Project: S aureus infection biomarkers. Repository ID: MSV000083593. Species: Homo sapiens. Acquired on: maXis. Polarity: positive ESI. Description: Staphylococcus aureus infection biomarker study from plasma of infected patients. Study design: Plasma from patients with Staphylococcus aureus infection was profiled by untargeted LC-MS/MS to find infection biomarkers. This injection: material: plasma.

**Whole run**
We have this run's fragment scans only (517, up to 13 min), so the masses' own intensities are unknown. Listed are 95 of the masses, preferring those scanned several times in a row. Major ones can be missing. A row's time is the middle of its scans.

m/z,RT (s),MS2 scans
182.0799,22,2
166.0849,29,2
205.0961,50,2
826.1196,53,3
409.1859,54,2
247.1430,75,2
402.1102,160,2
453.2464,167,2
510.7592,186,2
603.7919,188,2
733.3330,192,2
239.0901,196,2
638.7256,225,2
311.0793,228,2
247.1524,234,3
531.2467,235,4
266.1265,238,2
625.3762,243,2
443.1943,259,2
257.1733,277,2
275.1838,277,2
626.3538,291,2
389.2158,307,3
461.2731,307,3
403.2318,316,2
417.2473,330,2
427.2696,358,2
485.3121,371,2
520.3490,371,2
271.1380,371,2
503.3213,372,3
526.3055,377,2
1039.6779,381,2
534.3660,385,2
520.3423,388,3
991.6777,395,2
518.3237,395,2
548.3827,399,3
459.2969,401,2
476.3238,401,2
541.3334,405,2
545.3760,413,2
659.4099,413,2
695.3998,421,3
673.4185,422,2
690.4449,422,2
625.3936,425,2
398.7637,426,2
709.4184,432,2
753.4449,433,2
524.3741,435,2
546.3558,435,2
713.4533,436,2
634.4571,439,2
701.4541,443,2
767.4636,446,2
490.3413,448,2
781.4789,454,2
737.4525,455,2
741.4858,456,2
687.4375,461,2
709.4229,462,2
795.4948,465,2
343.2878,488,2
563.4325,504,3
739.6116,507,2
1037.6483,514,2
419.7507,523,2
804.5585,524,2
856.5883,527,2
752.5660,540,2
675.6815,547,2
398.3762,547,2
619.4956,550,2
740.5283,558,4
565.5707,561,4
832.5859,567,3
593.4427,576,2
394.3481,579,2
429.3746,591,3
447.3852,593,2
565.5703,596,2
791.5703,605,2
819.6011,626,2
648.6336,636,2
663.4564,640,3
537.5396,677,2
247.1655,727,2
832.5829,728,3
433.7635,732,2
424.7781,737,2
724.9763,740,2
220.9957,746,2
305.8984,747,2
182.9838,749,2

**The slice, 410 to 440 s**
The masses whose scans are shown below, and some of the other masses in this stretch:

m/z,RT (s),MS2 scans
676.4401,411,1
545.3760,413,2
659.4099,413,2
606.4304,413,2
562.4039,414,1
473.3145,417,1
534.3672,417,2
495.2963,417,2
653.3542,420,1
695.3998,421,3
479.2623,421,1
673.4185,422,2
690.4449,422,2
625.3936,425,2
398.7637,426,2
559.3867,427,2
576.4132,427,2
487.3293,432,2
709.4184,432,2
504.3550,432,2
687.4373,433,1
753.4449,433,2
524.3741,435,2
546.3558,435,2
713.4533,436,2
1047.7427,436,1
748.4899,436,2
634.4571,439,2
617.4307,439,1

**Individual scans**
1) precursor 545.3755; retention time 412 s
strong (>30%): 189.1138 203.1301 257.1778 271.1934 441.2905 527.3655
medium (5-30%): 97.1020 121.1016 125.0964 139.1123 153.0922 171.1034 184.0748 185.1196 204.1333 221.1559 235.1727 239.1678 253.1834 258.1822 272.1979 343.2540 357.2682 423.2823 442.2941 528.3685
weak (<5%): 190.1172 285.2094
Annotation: Losses from the precursor: H2O to 527.3655. Low-mass fragments fit 121.1016 C9H13+, 97.1020 C7H13+. Formula candidates: C32H53N2O3S+, score 0.13. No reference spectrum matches.

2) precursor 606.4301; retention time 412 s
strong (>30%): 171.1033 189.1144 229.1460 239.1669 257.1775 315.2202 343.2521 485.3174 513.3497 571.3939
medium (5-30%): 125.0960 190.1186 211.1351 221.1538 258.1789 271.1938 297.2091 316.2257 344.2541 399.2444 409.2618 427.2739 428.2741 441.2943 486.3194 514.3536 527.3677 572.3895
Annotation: Losses from the precursor: H2O + NH3 to 571.3939. No formula scored well. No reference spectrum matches.

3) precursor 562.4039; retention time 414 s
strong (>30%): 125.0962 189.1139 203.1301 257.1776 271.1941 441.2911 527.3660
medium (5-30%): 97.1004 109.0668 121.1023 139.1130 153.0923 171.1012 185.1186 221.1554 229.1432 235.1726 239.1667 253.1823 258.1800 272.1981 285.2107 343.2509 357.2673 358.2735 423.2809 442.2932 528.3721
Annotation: Losses from the precursor: H2O + NH3 to 527.3660. Low-mass fragments fit 139.1130 C9H15O+, 121.1023 C9H13+, 97.1004 C7H13+. No formula scored well. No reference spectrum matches.

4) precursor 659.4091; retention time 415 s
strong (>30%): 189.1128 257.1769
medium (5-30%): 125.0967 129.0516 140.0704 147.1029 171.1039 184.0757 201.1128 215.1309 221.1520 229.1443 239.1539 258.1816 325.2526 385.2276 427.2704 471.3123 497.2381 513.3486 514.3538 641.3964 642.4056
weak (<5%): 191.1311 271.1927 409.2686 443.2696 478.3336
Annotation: Losses from the precursor: H2O to 641.3964, C6H10O4 to 513.3486. Formula candidates: C40H55N2O6+, score 0.08. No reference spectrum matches.

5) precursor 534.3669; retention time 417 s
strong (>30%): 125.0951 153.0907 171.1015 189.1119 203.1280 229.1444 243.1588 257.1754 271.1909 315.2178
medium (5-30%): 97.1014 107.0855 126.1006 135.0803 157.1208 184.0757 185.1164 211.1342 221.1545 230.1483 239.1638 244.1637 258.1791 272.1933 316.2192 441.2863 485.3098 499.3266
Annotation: Best ion formula, uncertain: C27H52NO9+.
Assigned peaks:
97.1014 = C7H13+
107.0855 = C8H11+
125.0951 = C8H13O+
135.0803 = C9H11O+
153.0907 = C9H13O2+
157.1208 = C9H17O2+
171.1015 = C9H15O3+
185.1164 = C10H17O3+
189.1119 = C9H17O4+
203.1280 = C10H19O4+
221.1545 = C14H21O2+
229.1444 = C12H21O4+
239.1638 = C14H23O3+
243.1588 = C13H23O4+
257.1754 = C14H25O4+
271.1909 = C15H27O4+
315.2178 = C17H31O5+
441.2863 = C24H41O7+
485.3098 = C26H45O8+
499.3266 = C27H47O8+ loss of H2O + NH3

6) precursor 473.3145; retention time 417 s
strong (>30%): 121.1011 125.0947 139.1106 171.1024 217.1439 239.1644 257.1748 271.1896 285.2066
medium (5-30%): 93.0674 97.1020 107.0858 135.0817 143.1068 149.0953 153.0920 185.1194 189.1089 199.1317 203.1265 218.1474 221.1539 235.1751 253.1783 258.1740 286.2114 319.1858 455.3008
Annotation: Losses from the precursor: H2O to 455.3008. Formula candidates: C25H45O8+, score 0.81. If right, neutral C25H44O8, [M+H]+. Under C25H45O8+: fragment formulas: 455.3008 C25H43O7+, 285.2066 C16H29O4+, 271.1896 C15H27O4+, 257.1748 C14H25O4+, 253.1783 C15H25O3+, 239.1644 C14H23O3+, 221.1539 C14H21O2+, 217.1439 C11H21O4+, 203.1265 C10H19O4+, 199.1317 C11H19O3+, 171.1024 C9H15O3+, 153.0920 C9H13O2+, 149.0953 C10H13O+, 143.1068 C8H15O2+, 139.1106 C9H15O+, 135.0817 C9H11O+, 125.0947 C8H13O+, 121.1011 C9H13+, 107.0858 C8H11+, 97.1020 C7H13+. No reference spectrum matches.

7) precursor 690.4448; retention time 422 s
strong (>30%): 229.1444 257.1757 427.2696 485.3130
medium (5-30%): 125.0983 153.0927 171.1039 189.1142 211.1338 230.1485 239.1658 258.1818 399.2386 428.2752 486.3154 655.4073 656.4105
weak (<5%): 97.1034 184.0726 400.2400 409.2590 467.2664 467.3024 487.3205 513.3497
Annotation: Losses from the precursor: H2O + NH3 to 655.4073. Formula candidates: C35H64NO12+, score 0.12. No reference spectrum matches.

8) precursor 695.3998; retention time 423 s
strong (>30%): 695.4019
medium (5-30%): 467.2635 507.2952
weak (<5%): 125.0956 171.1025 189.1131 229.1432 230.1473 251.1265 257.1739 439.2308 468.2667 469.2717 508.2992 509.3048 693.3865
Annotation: Best ion formula, uncertain: C35H60NaO12+.
Assigned peaks:
189.1131 = C9H17O4+
229.1432 = C12H21O4+
695.4019 = precursor

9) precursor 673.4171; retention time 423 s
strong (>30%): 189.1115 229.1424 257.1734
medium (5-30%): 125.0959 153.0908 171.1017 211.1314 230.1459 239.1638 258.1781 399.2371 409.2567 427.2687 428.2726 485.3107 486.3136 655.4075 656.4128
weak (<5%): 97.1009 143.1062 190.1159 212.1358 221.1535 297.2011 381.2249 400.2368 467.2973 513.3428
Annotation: Best ion formula, uncertain: C35H61O12+.
Assigned peaks:
125.0959 = C8H13O+
153.0908 = C9H13O2+
171.1017 = C9H15O3+
189.1115 = C9H17O4+
211.1314 = C12H19O3+
221.1535 = C14H21O2+
229.1424 = C12H21O4+
239.1638 = C14H23O3+
257.1734 = C14H25O4+
399.2371 = C21H35O7+
409.2567 = C23H37O6+
427.2687 = C23H39O7+
485.3107 = C26H45O8+ loss of C9H16O4
513.3428 = C28H49O8+ loss of C7H12O4
655.4075 = C35H59O11+ loss of H2O

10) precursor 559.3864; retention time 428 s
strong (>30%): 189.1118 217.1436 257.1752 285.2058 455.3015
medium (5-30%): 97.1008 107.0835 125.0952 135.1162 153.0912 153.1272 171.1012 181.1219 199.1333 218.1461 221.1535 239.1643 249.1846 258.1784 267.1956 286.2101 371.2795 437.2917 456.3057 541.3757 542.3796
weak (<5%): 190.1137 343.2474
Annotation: Best ion formula, uncertain: C30H55O9+.
Assigned peaks:
97.1008 = C7H13+
107.0835 = C8H11+
125.0952 = C8H13O+
135.1162 = C10H15+
153.0912 = C9H13O2+
153.1272 = C10H17O+
171.1012 = C9H15O3+
181.1219 = C11H17O2+
189.1118 = C9H17O4+
199.1333 = C11H19O3+
217.1436 = C11H21O4+
221.1535 = C14H21O2+
239.1643 = C14H23O3+
249.1846 = C16H25O2+
257.1752 = C14H25O4+
267.1956 = C16H27O3+
285.2058 = C16H29O4+
343.2474 = C19H35O5+
371.2795 = C21H39O5+ loss of C9H16O4
455.3015 = C25H43O7+ loss of C5H12O2
541.3757 = C30H53O8+ loss of H2O

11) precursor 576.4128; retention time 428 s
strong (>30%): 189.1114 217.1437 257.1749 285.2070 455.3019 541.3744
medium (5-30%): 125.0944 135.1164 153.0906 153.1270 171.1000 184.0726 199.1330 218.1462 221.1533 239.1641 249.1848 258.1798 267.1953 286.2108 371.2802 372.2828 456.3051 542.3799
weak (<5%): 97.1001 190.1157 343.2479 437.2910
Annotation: Best ion formula, uncertain: C30H58NO9+.
Assigned peaks:
97.1001 = C7H13+
125.0944 = C8H13O+
135.1164 = C10H15+
153.0906 = C9H13O2+
153.1270 = C10H17O+
171.1000 = C9H15O3+
189.1114 = C9H17O4+
199.1330 = C11H19O3+
217.1437 = C11H21O4+
221.1533 = C14H21O2+
239.1641 = C14H23O3+
249.1848 = C16H25O2+
257.1749 = C14H25O4+
267.1953 = C16H27O3+
371.2802 = C21H39O5+
541.3744 = C30H53O8+ loss of H2O + NH3

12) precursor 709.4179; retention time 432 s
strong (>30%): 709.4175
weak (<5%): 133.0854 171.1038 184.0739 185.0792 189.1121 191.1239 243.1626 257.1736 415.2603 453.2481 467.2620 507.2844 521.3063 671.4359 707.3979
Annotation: No formula scored well. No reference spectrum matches.

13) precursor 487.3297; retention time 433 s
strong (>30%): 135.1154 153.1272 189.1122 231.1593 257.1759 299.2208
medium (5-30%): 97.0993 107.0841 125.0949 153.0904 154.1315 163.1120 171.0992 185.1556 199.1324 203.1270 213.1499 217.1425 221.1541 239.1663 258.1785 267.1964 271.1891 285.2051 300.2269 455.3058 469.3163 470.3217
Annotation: The ion is C26H47O8+. This ion alone may not settle the call.
Assigned peaks:
97.0993 = C7H13+
107.0841 = C8H11+
125.0949 = C8H13O+
135.1154 = C10H15+
153.0904 = C9H13O2+
153.1272 = C10H17O+
163.1120 = C11H15O+
171.0992 = C9H15O3+
189.1122 = C9H17O4+
199.1324 = C11H19O3+
203.1270 = C10H19O4+
213.1499 = C12H21O3+
217.1425 = C11H21O4+
221.1541 = C14H21O2+
231.1593 = C12H23O4+
257.1759 = C14H25O4+
267.1964 = C16H27O3+
271.1891 = C15H27O4+
285.2051 = C16H29O4+
299.2208 = C17H31O4+ loss of C9H16O4
469.3163 = C26H45O7+ loss of H2O

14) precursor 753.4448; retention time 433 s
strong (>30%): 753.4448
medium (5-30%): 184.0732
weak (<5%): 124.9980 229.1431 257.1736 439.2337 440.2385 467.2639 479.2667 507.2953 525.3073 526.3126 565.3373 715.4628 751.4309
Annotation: Formula candidates: C40H65O13+, score 0.18. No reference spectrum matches.

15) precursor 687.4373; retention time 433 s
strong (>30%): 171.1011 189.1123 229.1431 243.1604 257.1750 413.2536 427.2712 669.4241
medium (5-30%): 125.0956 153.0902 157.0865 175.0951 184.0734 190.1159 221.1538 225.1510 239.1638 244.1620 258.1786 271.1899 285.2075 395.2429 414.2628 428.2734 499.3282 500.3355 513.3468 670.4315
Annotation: Losses from the precursor: H2O to 669.4241. Formula candidates: C36H63O12+, score 0.52; C42H59N2O6+, score 0.14. If right, neutral C36H62O12, [M+H]+. Under C36H63O12+: assigned product ions: 669.4241 C36H61O11+, 499.3282 C27H47O8+, 427.2712 C23H39O7+, 413.2536 C22H37O7+, 395.2429 C22H35O6+, 285.2075 C16H29O4+, 271.1899 C15H27O4+, 257.1750 C14H25O4+, 243.1604 C13H23O4+, 239.1638 C14H23O3+, 229.1431 C12H21O4+, 221.1538 C14H21O2+, 189.1123 C9H17O4+, 175.0951 C8H15O4+, 171.1011 C9H15O3+, 157.0865 C8H13O3+, 153.0902 C9H13O2+, 125.0956 C8H13O+. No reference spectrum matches.

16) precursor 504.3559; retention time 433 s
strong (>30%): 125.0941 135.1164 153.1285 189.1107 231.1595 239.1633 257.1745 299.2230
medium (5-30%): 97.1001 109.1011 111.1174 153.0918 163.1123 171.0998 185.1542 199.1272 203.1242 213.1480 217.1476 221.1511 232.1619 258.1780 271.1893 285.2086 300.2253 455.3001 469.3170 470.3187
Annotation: Likely formula C26H46O8 ([M+NH4]+, ion C26H50NO8+).
Ranked candidates for C26H46O8 [M+NH4]+:
O=C(O)CCCCCCCCCCC(=O)OCCOC(=O)CCCCCCCCCCC(=O)O 0.12
something else 0.88
Assigned peaks:
97.1001 = C7H13+
109.1011 = C8H13+
111.1174 = C8H15+
125.0941 = C8H13O+
135.1164 = C10H15+
153.0918 = C9H13O2+
153.1285 = C10H17O+
163.1123 = C11H15O+
171.0998 = C9H15O3+
185.1542 = C11H21O2+
189.1107 = C9H17O4+
213.1480 = C12H21O3+
221.1511 = C14H21O2+
231.1595 = C12H23O4+
239.1633 = C14H23O3+
257.1745 = C14H25O4+
271.1893 = C15H27O4+
299.2230 = C17H31O4+
455.3001 = C25H43O7+
469.3170 = C26H45O7+ loss of H2O + NH3

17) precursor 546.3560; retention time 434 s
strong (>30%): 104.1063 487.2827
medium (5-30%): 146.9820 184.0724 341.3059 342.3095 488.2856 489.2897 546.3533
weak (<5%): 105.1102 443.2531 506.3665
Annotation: Tentatively the lipid LPC 18:0 (C26H54NO7P, [M+Na]+).
Assigned peaks:
104.1063 = C5H14NO+
487.2827 = C23H45NaO7P+ loss of C3H9N
546.3533 = precursor

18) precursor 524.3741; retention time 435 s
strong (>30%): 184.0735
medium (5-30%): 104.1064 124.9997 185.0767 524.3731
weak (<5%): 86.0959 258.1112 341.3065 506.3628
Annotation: Comes out with scan 17, and together they fit one molecule, C26H54NO7P, as [M+Na]+ there and [M+H]+ here. [M+H]+ of LPC 18:0, C26H54NO7P (rule-based lipid annotation).
Assigned peaks:
104.1064 = C5H14NO+
124.9997 = C2H6O4P+
524.3731 = precursor

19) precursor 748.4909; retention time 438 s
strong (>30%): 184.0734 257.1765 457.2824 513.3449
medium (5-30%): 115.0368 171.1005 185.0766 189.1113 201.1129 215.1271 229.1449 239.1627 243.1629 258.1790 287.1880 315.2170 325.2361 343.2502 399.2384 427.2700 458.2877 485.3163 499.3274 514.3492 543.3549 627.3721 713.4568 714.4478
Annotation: Fragments are those of a phosphatidylcholine. Mass fits PC 34:7, C42H70NO8P, as [M+H]+. Only the total of carbons and double bonds is known.
Assigned peaks:
115.0368 = C5H7O3+
171.1005 = C9H15O3+
189.1113 = C9H17O4+
201.1129 = C10H17O4+
215.1271 = C11H19O4+
239.1627 = C14H23O3+
315.2170 = C17H31O5+
325.2361 = C19H33O4+
543.3549 = C33H52O4P+
713.4568 = C42H66O7P+ loss of H2O + NH3
714.4478 = C41H65NO7P+

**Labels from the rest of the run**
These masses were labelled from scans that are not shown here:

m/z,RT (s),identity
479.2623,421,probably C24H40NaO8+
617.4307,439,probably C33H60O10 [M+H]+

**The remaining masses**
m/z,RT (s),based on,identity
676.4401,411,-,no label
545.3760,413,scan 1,no label
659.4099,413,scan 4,no label
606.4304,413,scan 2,no label
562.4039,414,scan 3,no label
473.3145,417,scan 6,no label
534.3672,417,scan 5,tentatively C27H52NO9+
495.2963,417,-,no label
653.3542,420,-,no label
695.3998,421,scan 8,tentatively C35H60NaO12+
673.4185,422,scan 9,tentatively C35H61O12+
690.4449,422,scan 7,no label
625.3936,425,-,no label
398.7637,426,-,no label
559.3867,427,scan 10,tentatively C30H55O9+
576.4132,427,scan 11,tentatively C30H58NO9+
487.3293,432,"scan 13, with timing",probably [M+H]+ of the molecule that gives 504.3550 (C26H46O8)
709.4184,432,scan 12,no label
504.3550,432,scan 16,probably C26H46O8 [M+NH4]+
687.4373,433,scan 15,no label
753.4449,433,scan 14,no label
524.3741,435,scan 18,"LPC 18:0, C26H54NO7P [M+H]+"
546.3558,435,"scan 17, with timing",probably [M+Na]+ of the molecule that gives 524.3741 (LPC 18:0)
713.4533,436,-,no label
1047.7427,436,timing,probably [2M+H]+ of the molecule that gives 524.3741 (LPC 18:0)
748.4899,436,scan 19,"PC 34:7, C42H70NO8P [M+H]+"
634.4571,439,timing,probably [M+NH4]+ of the molecule that gives 617.4307 (C33H60O10)

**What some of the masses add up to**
- At 432 s, 2 masses probably come from one molecule, C26H46O8: 504.3550 [M+NH4]+ and 487.3293 [M+H]+.
- At 435 s, 3 masses probably come from one molecule, LPC 18:0 (C26H54NO7P): 524.3741 [M+H]+, 546.3558 [M+Na]+ and 1047.7427 [2M+H]+.
- At 439 s, 2 masses probably come from one molecule, C33H60O10: 617.4307 [M+H]+ and 634.4571 [M+NH4]+.